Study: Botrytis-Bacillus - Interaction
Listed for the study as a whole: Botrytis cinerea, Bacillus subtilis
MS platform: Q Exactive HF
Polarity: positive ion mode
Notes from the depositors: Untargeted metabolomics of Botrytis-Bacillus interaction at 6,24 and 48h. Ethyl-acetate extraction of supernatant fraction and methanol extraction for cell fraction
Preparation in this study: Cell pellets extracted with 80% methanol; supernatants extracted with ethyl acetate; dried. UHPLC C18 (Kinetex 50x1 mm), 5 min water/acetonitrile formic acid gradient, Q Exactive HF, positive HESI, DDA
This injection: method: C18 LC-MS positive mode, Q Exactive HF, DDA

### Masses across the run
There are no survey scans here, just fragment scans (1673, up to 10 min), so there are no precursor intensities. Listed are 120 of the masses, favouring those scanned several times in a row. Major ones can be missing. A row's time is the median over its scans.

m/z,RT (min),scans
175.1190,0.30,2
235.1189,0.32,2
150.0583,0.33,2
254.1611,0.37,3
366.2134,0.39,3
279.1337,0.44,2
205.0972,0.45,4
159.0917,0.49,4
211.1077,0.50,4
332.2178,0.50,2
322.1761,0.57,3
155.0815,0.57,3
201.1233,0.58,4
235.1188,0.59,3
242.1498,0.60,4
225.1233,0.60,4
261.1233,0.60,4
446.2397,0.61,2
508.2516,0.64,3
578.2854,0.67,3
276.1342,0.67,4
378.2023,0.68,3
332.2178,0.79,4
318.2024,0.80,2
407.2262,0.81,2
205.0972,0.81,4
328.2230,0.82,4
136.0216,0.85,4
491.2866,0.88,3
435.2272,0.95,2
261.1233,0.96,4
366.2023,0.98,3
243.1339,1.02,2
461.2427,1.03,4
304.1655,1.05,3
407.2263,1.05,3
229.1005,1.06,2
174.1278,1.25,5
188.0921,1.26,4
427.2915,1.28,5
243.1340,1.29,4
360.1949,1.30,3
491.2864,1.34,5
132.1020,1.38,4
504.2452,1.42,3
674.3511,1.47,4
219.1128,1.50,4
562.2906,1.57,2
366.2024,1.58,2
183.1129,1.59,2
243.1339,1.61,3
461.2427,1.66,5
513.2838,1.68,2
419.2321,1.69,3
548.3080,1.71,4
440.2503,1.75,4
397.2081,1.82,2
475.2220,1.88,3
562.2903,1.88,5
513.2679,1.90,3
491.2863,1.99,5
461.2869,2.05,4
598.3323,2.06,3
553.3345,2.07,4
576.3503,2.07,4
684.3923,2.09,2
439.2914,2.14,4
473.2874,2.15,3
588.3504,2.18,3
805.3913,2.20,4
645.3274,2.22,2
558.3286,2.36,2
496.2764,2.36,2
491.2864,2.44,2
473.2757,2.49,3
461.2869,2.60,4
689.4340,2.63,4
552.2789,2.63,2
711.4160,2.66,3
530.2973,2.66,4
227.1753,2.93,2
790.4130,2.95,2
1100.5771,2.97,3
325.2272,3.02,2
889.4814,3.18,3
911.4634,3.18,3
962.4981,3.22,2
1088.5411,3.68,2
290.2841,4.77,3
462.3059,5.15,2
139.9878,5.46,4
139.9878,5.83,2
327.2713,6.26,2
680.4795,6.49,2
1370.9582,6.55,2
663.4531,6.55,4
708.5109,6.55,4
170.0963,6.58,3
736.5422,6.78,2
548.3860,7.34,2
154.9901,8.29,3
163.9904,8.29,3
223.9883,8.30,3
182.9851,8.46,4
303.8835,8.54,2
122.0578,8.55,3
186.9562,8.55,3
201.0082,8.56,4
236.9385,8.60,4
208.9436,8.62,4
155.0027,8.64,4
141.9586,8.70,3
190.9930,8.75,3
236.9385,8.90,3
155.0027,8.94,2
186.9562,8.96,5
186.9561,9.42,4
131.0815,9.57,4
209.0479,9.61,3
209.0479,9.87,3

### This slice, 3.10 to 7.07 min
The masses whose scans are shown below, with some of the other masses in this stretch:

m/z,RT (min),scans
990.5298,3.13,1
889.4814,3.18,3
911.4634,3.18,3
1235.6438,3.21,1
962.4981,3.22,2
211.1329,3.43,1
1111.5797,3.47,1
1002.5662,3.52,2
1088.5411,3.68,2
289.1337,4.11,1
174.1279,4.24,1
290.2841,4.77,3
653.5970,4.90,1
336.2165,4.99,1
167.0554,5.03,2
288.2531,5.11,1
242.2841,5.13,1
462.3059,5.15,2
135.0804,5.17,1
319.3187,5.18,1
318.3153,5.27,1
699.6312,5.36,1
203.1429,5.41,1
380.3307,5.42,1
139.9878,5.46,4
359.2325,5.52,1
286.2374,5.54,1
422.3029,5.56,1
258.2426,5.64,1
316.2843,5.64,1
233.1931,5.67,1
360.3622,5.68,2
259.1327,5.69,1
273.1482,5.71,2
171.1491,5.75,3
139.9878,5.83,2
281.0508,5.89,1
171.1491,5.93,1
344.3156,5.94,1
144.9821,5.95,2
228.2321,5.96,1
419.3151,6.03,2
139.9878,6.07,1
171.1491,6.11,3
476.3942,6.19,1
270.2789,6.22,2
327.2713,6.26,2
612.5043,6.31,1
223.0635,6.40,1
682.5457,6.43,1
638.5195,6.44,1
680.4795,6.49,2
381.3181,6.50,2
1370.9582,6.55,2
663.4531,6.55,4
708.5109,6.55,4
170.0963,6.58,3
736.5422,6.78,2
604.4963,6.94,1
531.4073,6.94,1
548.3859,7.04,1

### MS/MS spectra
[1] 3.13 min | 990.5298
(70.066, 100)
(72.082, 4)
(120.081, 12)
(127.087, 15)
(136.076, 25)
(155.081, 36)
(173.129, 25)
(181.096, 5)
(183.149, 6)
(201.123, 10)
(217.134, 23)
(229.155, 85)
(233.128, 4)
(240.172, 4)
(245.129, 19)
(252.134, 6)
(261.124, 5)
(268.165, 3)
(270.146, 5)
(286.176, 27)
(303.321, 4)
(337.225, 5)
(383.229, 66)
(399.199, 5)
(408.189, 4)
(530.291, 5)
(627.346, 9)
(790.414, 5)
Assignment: Ion C50H72N9O12+, likely [M+H]+ of C50H71N9O12; structure open. Confidence 0.89.
Fragment ions:
  790.414 = C41H56N7O9+
  337.225 = C17H29N4O3+
  286.176 = C13H24N3O4+
  270.146 = C12H20N3O4+
  261.124 = C14H17N2O3+
  252.134 = C12H18N3O3+
  245.129 = C14H17N2O2+
  233.128 = C13H17N2O2+
  229.155 = C11H21N2O3+
  217.134 = C13H17N2O+
  201.123 = C9H17N2O3+
  183.149 = C10H19N2O+
  173.129 = C8H17N2O2+
  155.081 = C7H11N2O2+
  136.076 = C8H10NO+
  127.087 = C6H11N2O+
  120.081 = C8H10N+
  70.066 = C4H8N+

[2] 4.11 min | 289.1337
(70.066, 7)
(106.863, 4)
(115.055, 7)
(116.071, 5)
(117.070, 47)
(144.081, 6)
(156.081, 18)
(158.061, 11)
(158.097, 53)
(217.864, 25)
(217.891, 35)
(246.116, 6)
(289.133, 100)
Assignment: Composition C19H17N2O+; not identified further. This scan alone may not settle the call. Confidence 0.97.
Fragment ions:
  289.133 = precursor
  246.116 = C17H14N2+•
  158.097 = C11H12N+
  158.061 = C10H8NO+
  156.081 = C11H10N+
  144.081 = C10H10N+
  117.070 = C9H9+
  115.055 = C9H7+
  70.066 = C4H8N+

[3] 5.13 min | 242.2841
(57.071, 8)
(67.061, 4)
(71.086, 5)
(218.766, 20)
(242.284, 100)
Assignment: Composition C16H36N+; not identified further.

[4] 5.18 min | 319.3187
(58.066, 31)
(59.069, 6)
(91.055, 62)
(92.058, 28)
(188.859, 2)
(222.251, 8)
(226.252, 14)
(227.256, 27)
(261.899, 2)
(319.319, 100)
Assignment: Likely Benzalkonium, CCCCCCCCCCCCC[N+](C)(C)Cc1ccccc1 or a close isomer (C22H40N, [M]+). The selected precursor is its M+1 isotope peak. Confidence 0.74.

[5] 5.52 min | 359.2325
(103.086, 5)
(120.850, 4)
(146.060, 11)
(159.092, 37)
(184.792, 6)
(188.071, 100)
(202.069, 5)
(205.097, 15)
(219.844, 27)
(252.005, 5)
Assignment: [M+H]+ of C21H30N2O3; best candidate, uncertain: C10:0 N-Acyl Tryptophan, CCCCCCCCCC(=O)NC(Cc1c[nH]c2ccccc12)C(=O)O. Confidence 0.56.
Ranked candidates for C21H30N2O3 [M+H]+:
  C10:0 N-Acyl Tryptophan, CCCCCCCCCC(=O)NC(Cc1c[nH]c2ccccc12)C(=O)O, p=0.56
  something else, p=0.44
Fragment ions:
  205.097 = C11H13N2O2+
  188.071 = C11H10NO2+
  159.092 = C10H11N2+
  146.060 = C9H8NO+

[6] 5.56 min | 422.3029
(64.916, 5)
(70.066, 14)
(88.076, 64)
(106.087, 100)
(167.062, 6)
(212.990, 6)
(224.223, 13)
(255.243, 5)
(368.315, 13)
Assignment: Fragments with one fitting formula: 106.087 C4H12NO2+, 88.076 C4H10NO+. Formula candidates: C21H45NO5P+, score 0.34.

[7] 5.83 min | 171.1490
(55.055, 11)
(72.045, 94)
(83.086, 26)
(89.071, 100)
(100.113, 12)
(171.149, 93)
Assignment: Ion C9H19N2O+, likely [M+H]+ of C9H18N2O; structure open. Confidence 0.90.
Ranked candidates for C9H18N2O [M+H]+:
  3-Cyclohexyl-1,1-dimethylurea, CN(C)C(=O)NC1CCCCC1, p=0.28
  something else, p=0.72
Fragment ions:
  171.149 = precursor
  100.113 = C6H14N+ loss of C3H5NO
  89.071 = C3H9N2O+ loss of C6H10
  83.086 = C6H11+ loss of C3H8N2O
  72.045 = C3H6NO+ loss of C6H13N
  55.055 = C4H7+

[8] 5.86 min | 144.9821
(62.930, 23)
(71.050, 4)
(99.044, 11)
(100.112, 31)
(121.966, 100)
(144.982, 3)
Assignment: Reads as inorganic or metal-containing ion. Confidence 0.80.

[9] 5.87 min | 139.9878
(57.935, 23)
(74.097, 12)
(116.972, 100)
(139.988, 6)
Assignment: Reads as inorganic or metal-containing ion. This scan alone may not settle the call. Confidence 0.78.

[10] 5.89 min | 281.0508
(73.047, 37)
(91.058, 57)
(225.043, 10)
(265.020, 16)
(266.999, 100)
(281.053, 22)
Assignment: Reads as siloxane background ion. Confidence 0.95.

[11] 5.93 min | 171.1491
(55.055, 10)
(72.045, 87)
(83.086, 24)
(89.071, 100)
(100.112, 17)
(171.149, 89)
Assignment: Ion C9H19N2O+, likely [M+H]+ of C9H18N2O; structure open. Confidence 0.89.
Ranked candidates for C9H18N2O [M+H]+:
  3-Cyclohexyl-1,1-dimethylurea, CN(C)C(=O)NC1CCCCC1, p=0.28
  something else, p=0.72
Fragment ions:
  171.149 = precursor
  100.112 = C6H14N+ loss of C3H5NO
  89.071 = C3H9N2O+ loss of C6H10
  83.086 = C6H11+ loss of C3H8N2O
  72.045 = C3H6NO+ loss of C6H13N
  55.055 = C4H7+

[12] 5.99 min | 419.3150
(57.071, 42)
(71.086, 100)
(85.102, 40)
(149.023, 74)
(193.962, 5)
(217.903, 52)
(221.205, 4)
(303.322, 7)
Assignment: Ion C26H43O4+, likely [M+H]+ of C26H42O4; structure open. Confidence 0.95.
Fragment ions:
  149.023 = C8H5O3+
  85.102 = C6H13+
  71.086 = C5H11+
  57.071 = C4H9+

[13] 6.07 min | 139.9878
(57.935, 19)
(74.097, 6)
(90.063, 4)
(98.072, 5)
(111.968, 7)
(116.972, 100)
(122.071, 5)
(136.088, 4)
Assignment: Reads as inorganic or metal-containing ion. Confidence 0.80.

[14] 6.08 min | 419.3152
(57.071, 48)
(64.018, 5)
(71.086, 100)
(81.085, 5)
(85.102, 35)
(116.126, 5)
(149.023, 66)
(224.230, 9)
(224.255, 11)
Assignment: Ion C26H43O4+, likely [M+H]+ of C26H42O4; structure open. Confidence 0.96. Class: Benzene and substituted derivatives.
Fragment ions:
  149.023 = C8H5O3+
  85.102 = C6H13+
  71.086 = C5H11+
  57.071 = C4H9+

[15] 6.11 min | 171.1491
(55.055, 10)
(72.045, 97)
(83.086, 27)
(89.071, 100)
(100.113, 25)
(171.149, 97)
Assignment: Ion C9H19N2O+, likely [M+H]+ of C9H18N2O; structure open. Confidence 0.89.
Ranked candidates for C9H18N2O [M+H]+:
  3-Cyclohexyl-1,1-dimethylurea, CN(C)C(=O)NC1CCCCC1, p=0.28
  something else, p=0.72
Fragment ions:
  171.149 = precursor
  100.113 = C6H14N+ loss of C3H5NO
  89.071 = C3H9N2O+ loss of C6H10
  83.086 = C6H11+ loss of C3H8N2O
  72.045 = C3H6NO+ loss of C6H13N
  55.055 = C4H7+

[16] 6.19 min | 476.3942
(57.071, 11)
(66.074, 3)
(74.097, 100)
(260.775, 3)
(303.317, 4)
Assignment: Fragments with one fitting formula: 74.097 C4H12N+. Formula candidates: C26H54NO6+, score 0.60.

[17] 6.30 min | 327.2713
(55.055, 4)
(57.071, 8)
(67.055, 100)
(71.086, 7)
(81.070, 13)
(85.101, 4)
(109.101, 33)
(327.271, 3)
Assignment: Fragments with one fitting formula: 109.101 C8H13+, 81.070 C6H9+.

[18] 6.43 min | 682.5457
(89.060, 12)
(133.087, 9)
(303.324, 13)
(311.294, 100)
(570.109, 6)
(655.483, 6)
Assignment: [M+NH4]+ of C36H72O10; a weak lead is CCCCCCCCCCCCCCCCCC(=O)OCCOCCOCCOCCOCCOCCOCCOCCOCC or something close to it. Confidence 0.63.
Fragment ions:
  311.294 = C20H39O2+

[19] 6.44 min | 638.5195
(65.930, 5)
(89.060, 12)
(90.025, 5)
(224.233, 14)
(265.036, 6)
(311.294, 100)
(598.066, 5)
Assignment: Composition C34H72NO9+; not identified further. This scan alone may not settle the call.

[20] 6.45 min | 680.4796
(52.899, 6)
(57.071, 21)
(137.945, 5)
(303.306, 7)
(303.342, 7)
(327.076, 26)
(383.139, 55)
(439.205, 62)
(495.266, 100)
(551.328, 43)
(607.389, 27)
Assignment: Likely Tris(2,4-di-tert-butylphenyl)phosphate, CC(C)(C)c1ccc(OP(=O)(Oc2ccc(C(C)(C)C)cc2C(C)(C)C)Oc2ccc(C(C)(C)C)cc2C(C)(C)C)c(C(C)(C)C)c1 (C42H63O4P, [M+NH4]+). Confidence 0.82. Class: Organic phosphoric acids and derivatives.
Ranked candidates for C42H63O4P [M+NH4]+:
  Tris(2,4-di-tert-butylphenyl)phosphate, CC(C)(C)c1ccc(OP(=O)(Oc2ccc(C(C)(C)C)cc2C(C)(C)C)Oc2ccc(C(C)(C)C)cc2C(C)(C)C)c(C(C)(C)C)c1, p=0.82
  something else, p=0.18
Fragment ions:
  551.328 = C34H48O4P+
  495.266 = C30H40O4P+
  439.205 = C26H32O4P+
  57.071 = C4H9+ (*C(C)(C)C)

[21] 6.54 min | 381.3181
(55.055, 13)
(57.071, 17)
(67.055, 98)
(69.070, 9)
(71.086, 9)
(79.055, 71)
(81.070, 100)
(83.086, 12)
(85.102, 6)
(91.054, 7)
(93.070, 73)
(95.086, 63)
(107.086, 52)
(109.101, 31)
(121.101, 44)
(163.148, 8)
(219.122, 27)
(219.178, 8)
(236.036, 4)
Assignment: Fragments with one fitting formula: 121.101 C9H13+, 109.101 C8H13+, 107.086 C8H11+, 95.086 C7H11+, 93.070 C7H9+, 91.054 C7H7+, 85.102 C6H13+, 83.086 C6H11+, 81.070 C6H9+, 79.055 C6H7+, 71.086 C5H11+, 69.070 C5H9+, 55.055 C4H7+.

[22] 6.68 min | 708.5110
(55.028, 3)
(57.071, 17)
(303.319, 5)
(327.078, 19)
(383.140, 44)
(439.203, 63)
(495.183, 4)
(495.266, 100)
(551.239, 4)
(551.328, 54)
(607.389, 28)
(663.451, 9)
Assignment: Formula candidates: C44H71NO4P+, score 0.22.

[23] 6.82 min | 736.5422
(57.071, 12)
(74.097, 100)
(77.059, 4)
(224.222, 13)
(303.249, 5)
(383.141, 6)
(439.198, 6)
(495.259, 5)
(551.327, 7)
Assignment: Best ion formula, uncertain: C51H71NNaO+. This scan alone may not settle the call. Confidence 0.70.
Fragment ions:
  383.141 = C27H20NaO+
  74.097 = C4H12N+
  57.071 = C4H9+

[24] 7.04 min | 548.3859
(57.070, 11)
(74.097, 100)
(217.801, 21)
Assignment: Fragments with one fitting formula: 74.097 C4H12N+, 57.070 C4H9+. Formula candidates: C32H55NO4P+, score 0.21.

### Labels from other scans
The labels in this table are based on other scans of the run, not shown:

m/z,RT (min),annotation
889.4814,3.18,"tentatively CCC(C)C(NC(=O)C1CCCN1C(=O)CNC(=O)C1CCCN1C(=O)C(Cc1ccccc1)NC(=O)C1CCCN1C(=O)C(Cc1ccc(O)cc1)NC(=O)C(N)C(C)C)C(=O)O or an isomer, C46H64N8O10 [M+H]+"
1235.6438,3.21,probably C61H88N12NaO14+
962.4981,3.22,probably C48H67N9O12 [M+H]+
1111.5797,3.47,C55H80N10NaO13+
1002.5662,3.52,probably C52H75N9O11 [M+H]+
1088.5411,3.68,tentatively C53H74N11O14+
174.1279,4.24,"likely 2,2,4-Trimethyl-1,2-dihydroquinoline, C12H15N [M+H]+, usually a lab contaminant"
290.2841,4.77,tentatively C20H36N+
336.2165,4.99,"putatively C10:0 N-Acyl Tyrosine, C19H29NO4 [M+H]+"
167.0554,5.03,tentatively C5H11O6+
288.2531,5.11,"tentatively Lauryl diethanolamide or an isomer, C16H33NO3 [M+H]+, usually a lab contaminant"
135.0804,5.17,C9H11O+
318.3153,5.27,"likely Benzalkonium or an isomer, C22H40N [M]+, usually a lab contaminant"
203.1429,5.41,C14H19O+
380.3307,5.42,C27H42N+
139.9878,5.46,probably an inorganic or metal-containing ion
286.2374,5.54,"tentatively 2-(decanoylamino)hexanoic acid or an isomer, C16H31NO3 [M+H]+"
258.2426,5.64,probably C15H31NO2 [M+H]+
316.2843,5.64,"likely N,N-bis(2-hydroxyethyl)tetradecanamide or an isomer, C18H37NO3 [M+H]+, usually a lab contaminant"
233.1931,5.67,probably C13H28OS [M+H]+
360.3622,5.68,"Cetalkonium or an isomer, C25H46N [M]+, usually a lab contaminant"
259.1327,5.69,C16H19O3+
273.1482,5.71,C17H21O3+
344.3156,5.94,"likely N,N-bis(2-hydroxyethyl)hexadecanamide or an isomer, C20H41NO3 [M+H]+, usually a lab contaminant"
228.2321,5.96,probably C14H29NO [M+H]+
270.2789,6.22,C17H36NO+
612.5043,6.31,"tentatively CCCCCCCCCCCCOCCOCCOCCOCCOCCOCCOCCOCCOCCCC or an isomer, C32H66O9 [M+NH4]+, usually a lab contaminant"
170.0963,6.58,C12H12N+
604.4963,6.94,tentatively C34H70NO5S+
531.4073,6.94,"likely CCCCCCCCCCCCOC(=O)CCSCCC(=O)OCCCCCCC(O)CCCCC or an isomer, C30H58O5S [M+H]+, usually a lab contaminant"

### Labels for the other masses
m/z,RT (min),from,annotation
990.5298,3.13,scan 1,probably C50H71N9O12 [M+H]+
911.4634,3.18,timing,probably [M+Na]+ of the molecule that gives 889.4814 (C46H64N8O10)
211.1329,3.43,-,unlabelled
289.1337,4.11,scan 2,probably C19H17N2O+
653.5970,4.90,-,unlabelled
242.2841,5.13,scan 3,probably C16H36N+
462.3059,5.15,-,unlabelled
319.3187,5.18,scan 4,perhaps an isotope peak of C22H40N+
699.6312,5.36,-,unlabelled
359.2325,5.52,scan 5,"tentatively C10:0 N-Acyl Tryptophan, C21H30N2O3 [M+H]+"
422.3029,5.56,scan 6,unlabelled
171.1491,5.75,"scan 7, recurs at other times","probably C9H18N2O [M+H]+ (perhaps background, or a peak's tail)"
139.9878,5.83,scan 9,probably an inorganic or metal-containing ion
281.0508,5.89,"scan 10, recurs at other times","probably a siloxane background ion (perhaps background, or a peak's tail)"
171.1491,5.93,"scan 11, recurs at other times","probably C9H18N2O [M+H]+ (perhaps background, or a peak's tail)"
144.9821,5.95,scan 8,probably an inorganic or metal-containing ion
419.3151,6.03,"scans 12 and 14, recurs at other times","probably C26H42O4 [M+H]+ (perhaps background, or a peak's tail)"
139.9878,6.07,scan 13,probably an inorganic or metal-containing ion
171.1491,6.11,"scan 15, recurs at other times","probably C9H18N2O [M+H]+ (perhaps background, or a peak's tail)"
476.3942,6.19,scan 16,unlabelled
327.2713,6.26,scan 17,unlabelled
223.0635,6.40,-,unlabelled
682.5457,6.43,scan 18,"tentatively CCCCCCCCCCCCCCCCCC(=O)OCCOCCOCCOCCOCCOCCOCCOCCOCC or an isomer, C36H72O10 [M+NH4]+, usually a lab contaminant"
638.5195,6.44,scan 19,probably C34H72NO9+
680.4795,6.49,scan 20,"likely Tris(2,4-di-tert-butylphenyl)phosphate, C42H63O4P [M+NH4]+, usually a lab contaminant"
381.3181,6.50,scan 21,unlabelled
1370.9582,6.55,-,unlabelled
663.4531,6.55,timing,"probably [M+H]+ of the molecule that gives 680.4795 (likely Tris(2,4-di-tert-butylphenyl)phosphate), usually a lab contaminant"
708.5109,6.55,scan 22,unlabelled
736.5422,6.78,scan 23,tentatively C51H71NNaO+
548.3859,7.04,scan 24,unlabelled

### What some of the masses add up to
- At 3.18 min, 2 masses probably come from one molecule, tentatively CCC(C)C(NC(=O)C1CCCN1C(=O)CNC(=O)C1CCCN1C(=O)C(Cc1ccccc1)NC(=O)C1CCCN1C(=O)C(Cc1ccc(O)cc1)NC(=O)C(N)C(C)C)C(=O)O or an isomer (C46H64N8O10): 889.4814 [M+H]+ and 911.4634 [M+Na]+.
- At 6.49 min, 2 masses probably come from one molecule, likely Tris(2,4-di-tert-butylphenyl)phosphate (C42H63O4P), usually a lab contaminant: 680.4795 [M+NH4]+ and 663.4531 [M+H]+.